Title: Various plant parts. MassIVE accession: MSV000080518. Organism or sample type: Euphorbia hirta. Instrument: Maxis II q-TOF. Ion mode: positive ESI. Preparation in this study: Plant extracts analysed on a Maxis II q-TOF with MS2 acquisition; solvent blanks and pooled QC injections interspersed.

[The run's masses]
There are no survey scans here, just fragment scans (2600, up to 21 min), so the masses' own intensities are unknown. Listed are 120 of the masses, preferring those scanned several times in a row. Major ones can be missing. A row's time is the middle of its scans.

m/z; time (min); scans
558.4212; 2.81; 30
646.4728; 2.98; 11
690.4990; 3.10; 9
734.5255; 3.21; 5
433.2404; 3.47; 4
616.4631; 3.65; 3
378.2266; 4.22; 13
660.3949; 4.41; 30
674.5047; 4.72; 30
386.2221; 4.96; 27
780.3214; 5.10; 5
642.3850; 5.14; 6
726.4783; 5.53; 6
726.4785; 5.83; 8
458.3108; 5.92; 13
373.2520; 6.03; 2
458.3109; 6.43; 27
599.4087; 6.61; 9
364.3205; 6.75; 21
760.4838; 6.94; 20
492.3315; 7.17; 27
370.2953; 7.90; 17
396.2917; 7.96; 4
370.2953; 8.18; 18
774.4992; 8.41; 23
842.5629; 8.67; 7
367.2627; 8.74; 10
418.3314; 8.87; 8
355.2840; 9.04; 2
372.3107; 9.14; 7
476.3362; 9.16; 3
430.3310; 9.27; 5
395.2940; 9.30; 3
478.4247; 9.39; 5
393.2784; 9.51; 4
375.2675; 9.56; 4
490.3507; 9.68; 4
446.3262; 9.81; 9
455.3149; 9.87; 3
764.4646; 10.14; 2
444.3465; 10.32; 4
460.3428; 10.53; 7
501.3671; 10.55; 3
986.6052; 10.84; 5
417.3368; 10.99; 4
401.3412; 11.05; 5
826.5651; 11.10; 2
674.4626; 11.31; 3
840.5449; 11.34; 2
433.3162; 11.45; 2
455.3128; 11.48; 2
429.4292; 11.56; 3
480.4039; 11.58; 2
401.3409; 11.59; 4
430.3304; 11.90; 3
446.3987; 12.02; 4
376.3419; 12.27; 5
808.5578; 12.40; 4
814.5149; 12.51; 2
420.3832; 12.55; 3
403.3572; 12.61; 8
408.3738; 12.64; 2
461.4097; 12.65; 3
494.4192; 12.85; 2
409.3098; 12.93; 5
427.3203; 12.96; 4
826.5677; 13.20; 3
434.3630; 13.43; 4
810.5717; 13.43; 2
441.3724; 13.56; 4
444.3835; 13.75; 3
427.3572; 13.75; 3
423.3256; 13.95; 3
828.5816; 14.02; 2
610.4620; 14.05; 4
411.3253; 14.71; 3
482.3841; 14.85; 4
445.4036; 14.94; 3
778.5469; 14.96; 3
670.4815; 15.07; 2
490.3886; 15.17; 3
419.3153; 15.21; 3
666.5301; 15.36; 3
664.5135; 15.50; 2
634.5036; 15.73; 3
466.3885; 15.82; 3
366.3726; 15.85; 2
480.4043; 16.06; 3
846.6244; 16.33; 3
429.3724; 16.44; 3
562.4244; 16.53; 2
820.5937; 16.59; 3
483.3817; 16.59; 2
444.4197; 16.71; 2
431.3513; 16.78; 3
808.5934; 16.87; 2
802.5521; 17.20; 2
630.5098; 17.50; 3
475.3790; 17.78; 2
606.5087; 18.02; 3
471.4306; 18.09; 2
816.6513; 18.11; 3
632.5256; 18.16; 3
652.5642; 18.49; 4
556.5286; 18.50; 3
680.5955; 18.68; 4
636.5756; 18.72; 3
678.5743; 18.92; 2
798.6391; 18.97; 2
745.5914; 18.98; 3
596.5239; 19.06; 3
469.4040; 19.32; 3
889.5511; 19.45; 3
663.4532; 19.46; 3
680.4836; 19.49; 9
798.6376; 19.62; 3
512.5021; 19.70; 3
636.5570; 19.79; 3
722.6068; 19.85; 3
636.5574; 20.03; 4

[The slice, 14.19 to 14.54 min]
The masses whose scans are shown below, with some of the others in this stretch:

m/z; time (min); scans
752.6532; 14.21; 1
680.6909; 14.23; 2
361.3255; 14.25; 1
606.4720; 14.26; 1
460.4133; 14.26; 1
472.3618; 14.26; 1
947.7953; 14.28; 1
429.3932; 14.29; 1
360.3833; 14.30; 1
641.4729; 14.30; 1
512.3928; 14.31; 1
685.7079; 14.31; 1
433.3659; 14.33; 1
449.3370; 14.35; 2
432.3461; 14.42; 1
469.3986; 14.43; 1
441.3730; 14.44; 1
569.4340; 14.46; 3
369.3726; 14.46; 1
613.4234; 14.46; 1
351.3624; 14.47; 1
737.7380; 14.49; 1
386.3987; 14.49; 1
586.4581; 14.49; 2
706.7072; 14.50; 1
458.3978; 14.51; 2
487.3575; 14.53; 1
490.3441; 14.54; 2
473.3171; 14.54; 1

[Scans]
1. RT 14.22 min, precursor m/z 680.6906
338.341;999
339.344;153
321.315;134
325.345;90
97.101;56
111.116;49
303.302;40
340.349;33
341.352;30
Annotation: Formula candidates: C44H90NO3+ 0.81. If C44H90NO3+: peaks explained: 338.341 C22H44NO+, 325.345 C22H45O+, 321.315 C22H41O+, 111.116 C8H15+, 97.101 C7H13+.

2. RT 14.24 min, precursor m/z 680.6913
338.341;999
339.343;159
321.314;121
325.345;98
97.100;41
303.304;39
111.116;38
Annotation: Formula candidates: C44H90NO3+ 0.87. If C44H90NO3+: peaks explained: 338.341 C22H44NO+, 325.345 C22H45O+, 321.314 C22H41O+, 97.100 C7H13+.

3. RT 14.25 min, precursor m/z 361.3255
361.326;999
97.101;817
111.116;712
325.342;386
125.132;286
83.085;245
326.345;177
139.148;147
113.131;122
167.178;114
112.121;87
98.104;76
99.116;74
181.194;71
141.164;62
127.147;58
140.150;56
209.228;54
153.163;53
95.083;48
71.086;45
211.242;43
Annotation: Low-mass fragments fit 153.163 C11H21+, 139.148 C10H19+, 125.132 C9H17+, 111.116 C8H15+, 99.116 C7H15+, 97.101 C7H13+, 83.085 C6H11+.

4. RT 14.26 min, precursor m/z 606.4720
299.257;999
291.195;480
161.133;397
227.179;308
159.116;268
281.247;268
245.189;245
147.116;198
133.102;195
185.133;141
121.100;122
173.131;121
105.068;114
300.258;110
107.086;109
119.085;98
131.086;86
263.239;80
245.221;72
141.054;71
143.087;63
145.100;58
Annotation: Best ion formula, uncertain: C36H64NO6+. Estimated probability 0.80.
Annotated peaks:
- m/z 299.257 C18H35O3+
- m/z 291.195 C18H27O3+
- m/z 281.247 C18H33O2+
- m/z 245.189 C17H25O+
- m/z 227.179 C17H23+
- m/z 173.131 C13H17+
- m/z 159.116 C12H15+
- m/z 147.116 C11H15+
- m/z 145.100 C11H13+
- m/z 141.054 C7H9O3+
- m/z 131.086 C10H11+
- m/z 119.085 C9H11+
- m/z 107.086 C8H11+

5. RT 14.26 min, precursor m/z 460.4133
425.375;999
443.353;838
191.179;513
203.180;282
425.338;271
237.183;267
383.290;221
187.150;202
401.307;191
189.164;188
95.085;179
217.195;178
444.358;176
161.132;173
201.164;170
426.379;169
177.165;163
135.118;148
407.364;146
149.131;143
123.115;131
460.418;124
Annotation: Best ion formula, uncertain: C30H54NO2+. This scan alone may not settle the call.

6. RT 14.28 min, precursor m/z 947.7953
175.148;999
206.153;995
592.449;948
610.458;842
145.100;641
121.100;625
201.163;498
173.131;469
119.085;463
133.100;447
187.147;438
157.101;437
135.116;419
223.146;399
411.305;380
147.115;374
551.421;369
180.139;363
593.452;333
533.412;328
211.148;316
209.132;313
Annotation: Low-mass fragments fit 157.101 C12H13+, 119.085 C9H11+.

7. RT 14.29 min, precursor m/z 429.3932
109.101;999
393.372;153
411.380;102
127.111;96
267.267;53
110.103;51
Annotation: C26H53O4+; most likely C26H52O4 as [M+H]+. No structure assigned. Estimated probability 0.99.
Annotated peaks:
- m/z 393.372 C26H49O2+ (loss of 2 H2O)
- m/z 267.267 C18H35O+ (loss of C8H18O3)
- m/z 127.111 C8H15O+
- m/z 109.101 C8H13+

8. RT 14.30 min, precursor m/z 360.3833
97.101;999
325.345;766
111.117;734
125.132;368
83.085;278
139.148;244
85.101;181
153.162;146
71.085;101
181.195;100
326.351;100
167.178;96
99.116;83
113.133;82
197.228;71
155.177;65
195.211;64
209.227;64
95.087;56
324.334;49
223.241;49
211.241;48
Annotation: C22H50NO2+; most likely C22H46O2 as [M+NH4]+. No structure assigned. Estimated probability 0.87.
Annotated peaks:
- m/z 325.345 C22H45O+ (loss of H2O + NH3)
- m/z 195.211 C14H27+
- m/z 181.195 C13H25+
- m/z 167.178 C12H23+
- m/z 153.162 C11H21+
- m/z 139.148 C10H19+
- m/z 125.132 C9H17+
- m/z 113.133 C8H17+
- m/z 111.117 C8H15+
- m/z 99.116 C7H15+
- m/z 97.101 C7H13+
- m/z 85.101 C6H13+
- m/z 83.085 C6H11+
- m/z 71.085 C5H11+

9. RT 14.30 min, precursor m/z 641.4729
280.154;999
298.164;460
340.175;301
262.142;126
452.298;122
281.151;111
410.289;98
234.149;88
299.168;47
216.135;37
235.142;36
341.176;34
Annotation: Best ion formula, uncertain: C35H65N2O8+. Estimated probability 0.53.
Annotated peaks:
- m/z 452.298 C25H42NO6+ (loss of C10H23NO2)
- m/z 410.289 C23H40NO5+
- m/z 340.175 C17H26NO6+
- m/z 298.164 C15H24NO5+
- m/z 280.154 C15H22NO4+
- m/z 262.142 C15H20NO3+

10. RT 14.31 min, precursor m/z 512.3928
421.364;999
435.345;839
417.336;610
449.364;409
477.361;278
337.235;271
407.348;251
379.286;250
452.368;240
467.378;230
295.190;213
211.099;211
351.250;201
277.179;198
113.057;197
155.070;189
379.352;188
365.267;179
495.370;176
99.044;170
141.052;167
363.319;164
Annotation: Best ion formula, uncertain: C29H54NO6+. This scan alone may not settle the call.

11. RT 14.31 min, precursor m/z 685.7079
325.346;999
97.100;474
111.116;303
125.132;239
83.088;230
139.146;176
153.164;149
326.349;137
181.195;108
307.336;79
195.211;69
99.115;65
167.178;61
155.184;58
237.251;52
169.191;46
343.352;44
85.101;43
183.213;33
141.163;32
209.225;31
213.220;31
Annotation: Comes out with scan 8, and the two masses fit one molecule, C22H46O2, as [M+NH4]+ there and [2M+H]+ here. Going by this scan only: Low-mass fragments fit 125.132 C9H17+, 111.116 C8H15+.

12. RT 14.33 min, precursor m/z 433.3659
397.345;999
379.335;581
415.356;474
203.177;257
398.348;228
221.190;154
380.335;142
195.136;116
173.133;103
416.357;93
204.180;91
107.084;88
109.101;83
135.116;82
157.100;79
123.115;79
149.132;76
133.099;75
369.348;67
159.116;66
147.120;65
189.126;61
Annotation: C28H49O3+; most likely C28H48O3 as [M+H]+. No structure assigned. Estimated probability 0.88. Class: Steroids and steroid derivatives.
Annotated peaks:
- m/z 415.356 C28H47O2+ (loss of H2O)
- m/z 397.345 C28H45O+ (loss of 2 H2O)
- m/z 379.335 C28H43+ (loss of 3 H2O)
- m/z 221.190 C15H25O+
- m/z 189.126 C13H17O+
- m/z 173.133 C13H17+
- m/z 159.116 C12H15+
- m/z 157.100 C12H13+
- m/z 109.101 C8H13+

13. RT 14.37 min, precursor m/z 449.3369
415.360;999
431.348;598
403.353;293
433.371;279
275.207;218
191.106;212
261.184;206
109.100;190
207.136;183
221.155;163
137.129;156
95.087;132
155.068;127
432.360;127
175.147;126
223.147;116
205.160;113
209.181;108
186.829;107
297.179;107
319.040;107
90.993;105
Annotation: Low-mass fragments fit 109.100 C8H13+.

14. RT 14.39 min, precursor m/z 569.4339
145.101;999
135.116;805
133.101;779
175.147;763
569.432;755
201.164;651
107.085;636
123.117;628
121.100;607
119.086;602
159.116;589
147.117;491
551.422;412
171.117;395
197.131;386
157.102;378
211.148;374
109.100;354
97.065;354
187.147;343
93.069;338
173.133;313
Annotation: [M+H]+ of C40H56O2; a weak lead is Zeaxanthin, CC(C=CC=C(C)C=CC1=C(C)CC(O)CC1(C)C)=CC=CC=C(C)C=CC=C(C)C=CC1=C(C)CC(O)CC1(C)C or something close to it. Estimated probability 0.65.
Annotated peaks:
- m/z 569.432 C40H57O2+ (precursor)
- m/z 551.422 C40H55O+ (loss of H2O)
- m/z 211.148 C16H19+
- m/z 201.164 C15H21+
- m/z 197.131 C15H17+
- m/z 187.147 C14H19+
- m/z 175.147 C13H19+
- m/z 173.133 C13H17+
- m/z 171.117 C13H15+
- m/z 159.116 C12H15+
- m/z 157.102 C12H13+
- m/z 147.117 C11H15+
- m/z 145.101 C11H13+
- m/z 119.086 C9H11+
- m/z 107.085 C8H11+
- m/z 97.065 C6H9O+
- m/z 93.069 C7H9+
Ranked candidates for C40H56O2 [M+H]+:
- 49% Zeaxanthin, CC(C=CC=C(C)C=CC1=C(C)CC(O)CC1(C)C)=CC=CC=C(C)C=CC=C(C)C=CC1=C(C)CC(O)CC1(C)C
- 51% none of these

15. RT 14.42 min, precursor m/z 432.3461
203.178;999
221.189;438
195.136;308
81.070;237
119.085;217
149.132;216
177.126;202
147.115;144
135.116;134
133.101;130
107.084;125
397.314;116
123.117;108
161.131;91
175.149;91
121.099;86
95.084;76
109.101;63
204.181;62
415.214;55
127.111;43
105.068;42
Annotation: C27H46NO3+; most likely C27H42O3 as [M+NH4]+. No structure assigned. This scan alone may not settle the call. Estimated probability 0.87.
Annotated peaks:
- m/z 221.189 C15H25O+
- m/z 177.126 C12H17O+
- m/z 127.111 C8H15O+
- m/z 119.085 C9H11+
- m/z 109.101 C8H13+
- m/z 107.084 C8H11+
- m/z 81.070 C6H9+
Ranked candidates for C27H42O3 [M+NH4]+:
- 25% [(Z)-octadec-9-enyl] (E)-3-(4-hydroxyphenyl)prop-2-enoate, CCCCCCCCC=CCCCCCCCCOC(=O)C=Cc1ccc(O)cc1
- 75% none of these

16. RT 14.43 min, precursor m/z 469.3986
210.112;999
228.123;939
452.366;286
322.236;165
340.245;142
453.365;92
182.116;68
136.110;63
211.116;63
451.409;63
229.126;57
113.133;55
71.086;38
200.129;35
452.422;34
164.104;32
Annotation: Formula candidates: C27H53N2O4+ 0.20.

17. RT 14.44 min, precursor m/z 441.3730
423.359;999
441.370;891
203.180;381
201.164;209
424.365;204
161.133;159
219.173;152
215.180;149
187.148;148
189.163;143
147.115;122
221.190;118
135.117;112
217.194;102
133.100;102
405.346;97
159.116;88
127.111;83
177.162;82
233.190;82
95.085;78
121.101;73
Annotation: The ion is C30H49O2+. Estimated probability 1.00.
Annotated peaks:
- m/z 441.370 C30H49O2+ (precursor)
- m/z 233.190 C16H25O+
- m/z 221.190 C15H25O+
- m/z 219.173 C15H23O+
- m/z 217.194 C16H25+
- m/z 215.180 C16H23+
- m/z 203.180 C15H23+
- m/z 201.164 C15H21+
- m/z 189.163 C14H21+
- m/z 187.148 C14H19+
- m/z 177.162 C13H21+
- m/z 159.116 C12H15+
- m/z 127.111 C8H15O+
- m/z 95.085 C7H11+

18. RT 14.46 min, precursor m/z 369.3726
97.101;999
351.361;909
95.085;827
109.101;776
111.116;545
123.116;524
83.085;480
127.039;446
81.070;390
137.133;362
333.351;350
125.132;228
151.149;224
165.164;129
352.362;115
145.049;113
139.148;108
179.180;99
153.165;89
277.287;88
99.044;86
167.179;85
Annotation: C24H49O2+; most likely C24H48O2 as [M+H]+. No structure assigned. Estimated probability 0.85.
Annotated peaks:
- m/z 351.361 C24H47O+ (loss of H2O)
- m/z 333.351 C24H45+ (loss of 2 H2O)
- m/z 179.180 C13H23+
- m/z 167.179 C12H23+
- m/z 165.164 C12H21+
- m/z 139.148 C10H19+
- m/z 137.133 C10H17+
- m/z 125.132 C9H17+
- m/z 111.116 C8H15+
- m/z 109.101 C8H13+
- m/z 97.101 C7H13+
- m/z 95.085 C7H11+
- m/z 83.085 C6H11+
- m/z 81.070 C6H9+

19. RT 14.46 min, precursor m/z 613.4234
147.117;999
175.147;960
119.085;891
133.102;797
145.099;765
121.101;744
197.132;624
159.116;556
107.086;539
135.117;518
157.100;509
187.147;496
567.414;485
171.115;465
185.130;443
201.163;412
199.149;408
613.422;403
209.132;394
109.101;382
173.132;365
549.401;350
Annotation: Best ion formula, uncertain: C41H57O4+. Estimated probability 0.72.
Annotated peaks:
- m/z 613.422 C41H57O4+ (precursor)
- m/z 209.132 C16H17+
- m/z 201.163 C15H21+
- m/z 197.132 C15H17+
- m/z 187.147 C14H19+
- m/z 173.132 C13H17+
- m/z 159.116 C12H15+
- m/z 157.100 C12H13+
- m/z 147.117 C11H15+
- m/z 119.085 C9H11+
- m/z 109.101 C8H13+
- m/z 107.086 C8H11+

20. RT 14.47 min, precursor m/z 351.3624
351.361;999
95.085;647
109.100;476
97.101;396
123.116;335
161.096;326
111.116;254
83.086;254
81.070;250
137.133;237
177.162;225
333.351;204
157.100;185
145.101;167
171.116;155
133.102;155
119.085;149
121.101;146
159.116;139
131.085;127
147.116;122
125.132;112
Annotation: The ion is C24H47O+. Another ion of the same compound would help confirm this. Estimated probability 0.93.
Annotated peaks:
- m/z 351.361 C24H47O+ (precursor)
- m/z 333.351 C24H45+ (loss of H2O)
- m/z 137.133 C10H17+
- m/z 125.132 C9H17+
- m/z 111.116 C8H15+
- m/z 109.100 C8H13+
- m/z 97.101 C7H13+
- m/z 95.085 C7H11+
- m/z 83.086 C6H11+
- m/z 81.070 C6H9+

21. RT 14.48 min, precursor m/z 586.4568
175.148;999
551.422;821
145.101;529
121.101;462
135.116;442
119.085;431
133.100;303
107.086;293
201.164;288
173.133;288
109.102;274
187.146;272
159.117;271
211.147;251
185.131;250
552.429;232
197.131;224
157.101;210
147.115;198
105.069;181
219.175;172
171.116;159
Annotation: Low-mass fragments fit 173.133 C13H17+, 171.116 C13H15+, 159.117 C12H15+, 157.101 C12H13+, 145.101 C11H13+, 119.085 C9H11+, 107.086 C8H11+.

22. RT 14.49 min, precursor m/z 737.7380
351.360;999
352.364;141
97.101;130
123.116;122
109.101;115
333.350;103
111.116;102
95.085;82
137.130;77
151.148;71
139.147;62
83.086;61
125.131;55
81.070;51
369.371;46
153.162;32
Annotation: Appears at about the same time as scan 18, and together they fit one molecule, C24H48O2, as [M+H]+ there and [2M+H]+ here. The ion is then C48H97O4+.
Annotated peaks:
- m/z 369.371 C24H49O2+
- m/z 351.360 C24H47O+
- m/z 333.350 C24H45+
- m/z 151.148 C11H19+
- m/z 139.147 C10H19+
- m/z 111.116 C8H15+
- m/z 109.101 C8H13+
- m/z 97.101 C7H13+
- m/z 95.085 C7H11+
- m/z 83.086 C6H11+
- m/z 81.070 C6H9+

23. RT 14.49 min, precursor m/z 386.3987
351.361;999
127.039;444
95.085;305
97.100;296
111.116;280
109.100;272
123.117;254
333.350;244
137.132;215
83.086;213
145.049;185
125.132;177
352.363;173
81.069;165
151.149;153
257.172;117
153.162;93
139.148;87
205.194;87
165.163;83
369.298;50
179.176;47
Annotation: Elutes with scan 18, and the two masses fit one molecule, C24H48O2, as [M+H]+ there and [M+NH4]+ here. So this ion is probably C24H52NO2+.
Annotated peaks:
- m/z 351.361 C24H47O+ (loss of H2O + NH3)
- m/z 333.350 C24H45+ (loss of 2 H2O + NH3)
- m/z 205.194 C15H25+
- m/z 165.163 C12H21+
- m/z 139.148 C10H19+
- m/z 137.132 C10H17+
- m/z 125.132 C9H17+
- m/z 111.116 C8H15+
- m/z 109.100 C8H13+
- m/z 95.085 C7H11+
- m/z 83.086 C6H11+
- m/z 81.069 C6H9+

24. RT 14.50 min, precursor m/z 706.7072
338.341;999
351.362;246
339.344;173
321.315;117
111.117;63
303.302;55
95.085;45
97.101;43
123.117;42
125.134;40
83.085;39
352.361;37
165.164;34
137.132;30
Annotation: Best ion formula, uncertain: C46H92NO3+. Estimated probability 0.61. Class: Sphingolipids.
Annotated peaks:
- m/z 351.362 C24H47O+
- m/z 338.341 C22H44NO+
- m/z 321.315 C22H41O+
- m/z 111.117 C8H15+
- m/z 97.101 C7H13+
- m/z 95.085 C7H11+

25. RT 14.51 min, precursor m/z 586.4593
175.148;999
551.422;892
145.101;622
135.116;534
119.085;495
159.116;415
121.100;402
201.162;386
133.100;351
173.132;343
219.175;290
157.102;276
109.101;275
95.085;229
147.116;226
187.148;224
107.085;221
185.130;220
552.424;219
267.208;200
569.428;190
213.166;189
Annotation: Best ion formula, uncertain: C40H60NO2+. Another ion of the same compound would help confirm this. Estimated probability 0.82.
Annotated peaks:
- m/z 551.422 C40H55O+ (loss of H2O + NH3)
- m/z 219.175 C15H23O+
- m/z 187.148 C14H19+
- m/z 175.148 C13H19+
- m/z 173.132 C13H17+
- m/z 159.116 C12H15+
- m/z 157.102 C12H13+
- m/z 147.116 C11H15+
- m/z 145.101 C11H13+
- m/z 119.085 C9H11+
- m/z 109.101 C8H13+
- m/z 107.085 C8H11+
- m/z 95.085 C7H11+

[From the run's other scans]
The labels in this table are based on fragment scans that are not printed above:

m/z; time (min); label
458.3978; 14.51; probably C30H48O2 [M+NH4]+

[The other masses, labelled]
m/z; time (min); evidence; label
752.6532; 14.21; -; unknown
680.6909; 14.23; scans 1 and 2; unknown
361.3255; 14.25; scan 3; unknown
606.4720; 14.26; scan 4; tentatively C36H64NO6+
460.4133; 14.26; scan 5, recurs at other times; tentatively C30H54NO2+ (perhaps background, or a peak's tail)
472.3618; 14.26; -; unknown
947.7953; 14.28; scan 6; unknown
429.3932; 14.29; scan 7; probably C26H52O4 [M+H]+
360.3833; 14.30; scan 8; probably C22H46O2 [M+NH4]+
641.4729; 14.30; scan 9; tentatively C35H65N2O8+
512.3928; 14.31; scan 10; tentatively C29H54NO6+
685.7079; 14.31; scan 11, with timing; probably [2M+H]+ of the molecule that gives 360.3833 (C22H46O2)
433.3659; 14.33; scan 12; probably C28H48O3 [M+H]+
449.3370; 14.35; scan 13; unknown
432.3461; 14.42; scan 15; probably C27H42O3 [M+NH4]+
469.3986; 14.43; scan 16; unknown
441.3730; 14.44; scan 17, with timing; probably [M+H]+ of the molecule that gives 458.3978 (C30H48O2)
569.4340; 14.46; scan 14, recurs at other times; tentatively Zeaxanthin or an isomer, C40H56O2 [M+H]+ (perhaps background, or a peak's tail)
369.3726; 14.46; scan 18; probably C24H48O2 [M+H]+
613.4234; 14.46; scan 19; tentatively C41H57O4+
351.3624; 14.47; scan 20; probably C24H47O+
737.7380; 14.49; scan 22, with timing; probably [2M+H]+ of the molecule that gives 369.3726 (C24H48O2)
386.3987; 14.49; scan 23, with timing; probably [M+NH4]+ of the molecule that gives 369.3726 (C24H48O2)
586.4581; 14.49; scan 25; tentatively C40H60NO2+
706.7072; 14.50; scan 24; tentatively C46H92NO3+
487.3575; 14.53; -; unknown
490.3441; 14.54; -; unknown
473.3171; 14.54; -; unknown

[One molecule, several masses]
- At 14.30 min, 2 masses probably come from one molecule, C22H46O2: 360.3833 [M+NH4]+ and 685.7079 [2M+H]+.
- At 14.46 min, 3 masses probably come from one molecule, C24H48O2: 369.3726 [M+H]+, 386.3987 [M+NH4]+ and 737.7380 [2M+H]+.
- At 14.51 min, 2 masses probably come from one molecule, C30H48O2: 458.3978 [M+NH4]+ and 441.3730 [M+H]+.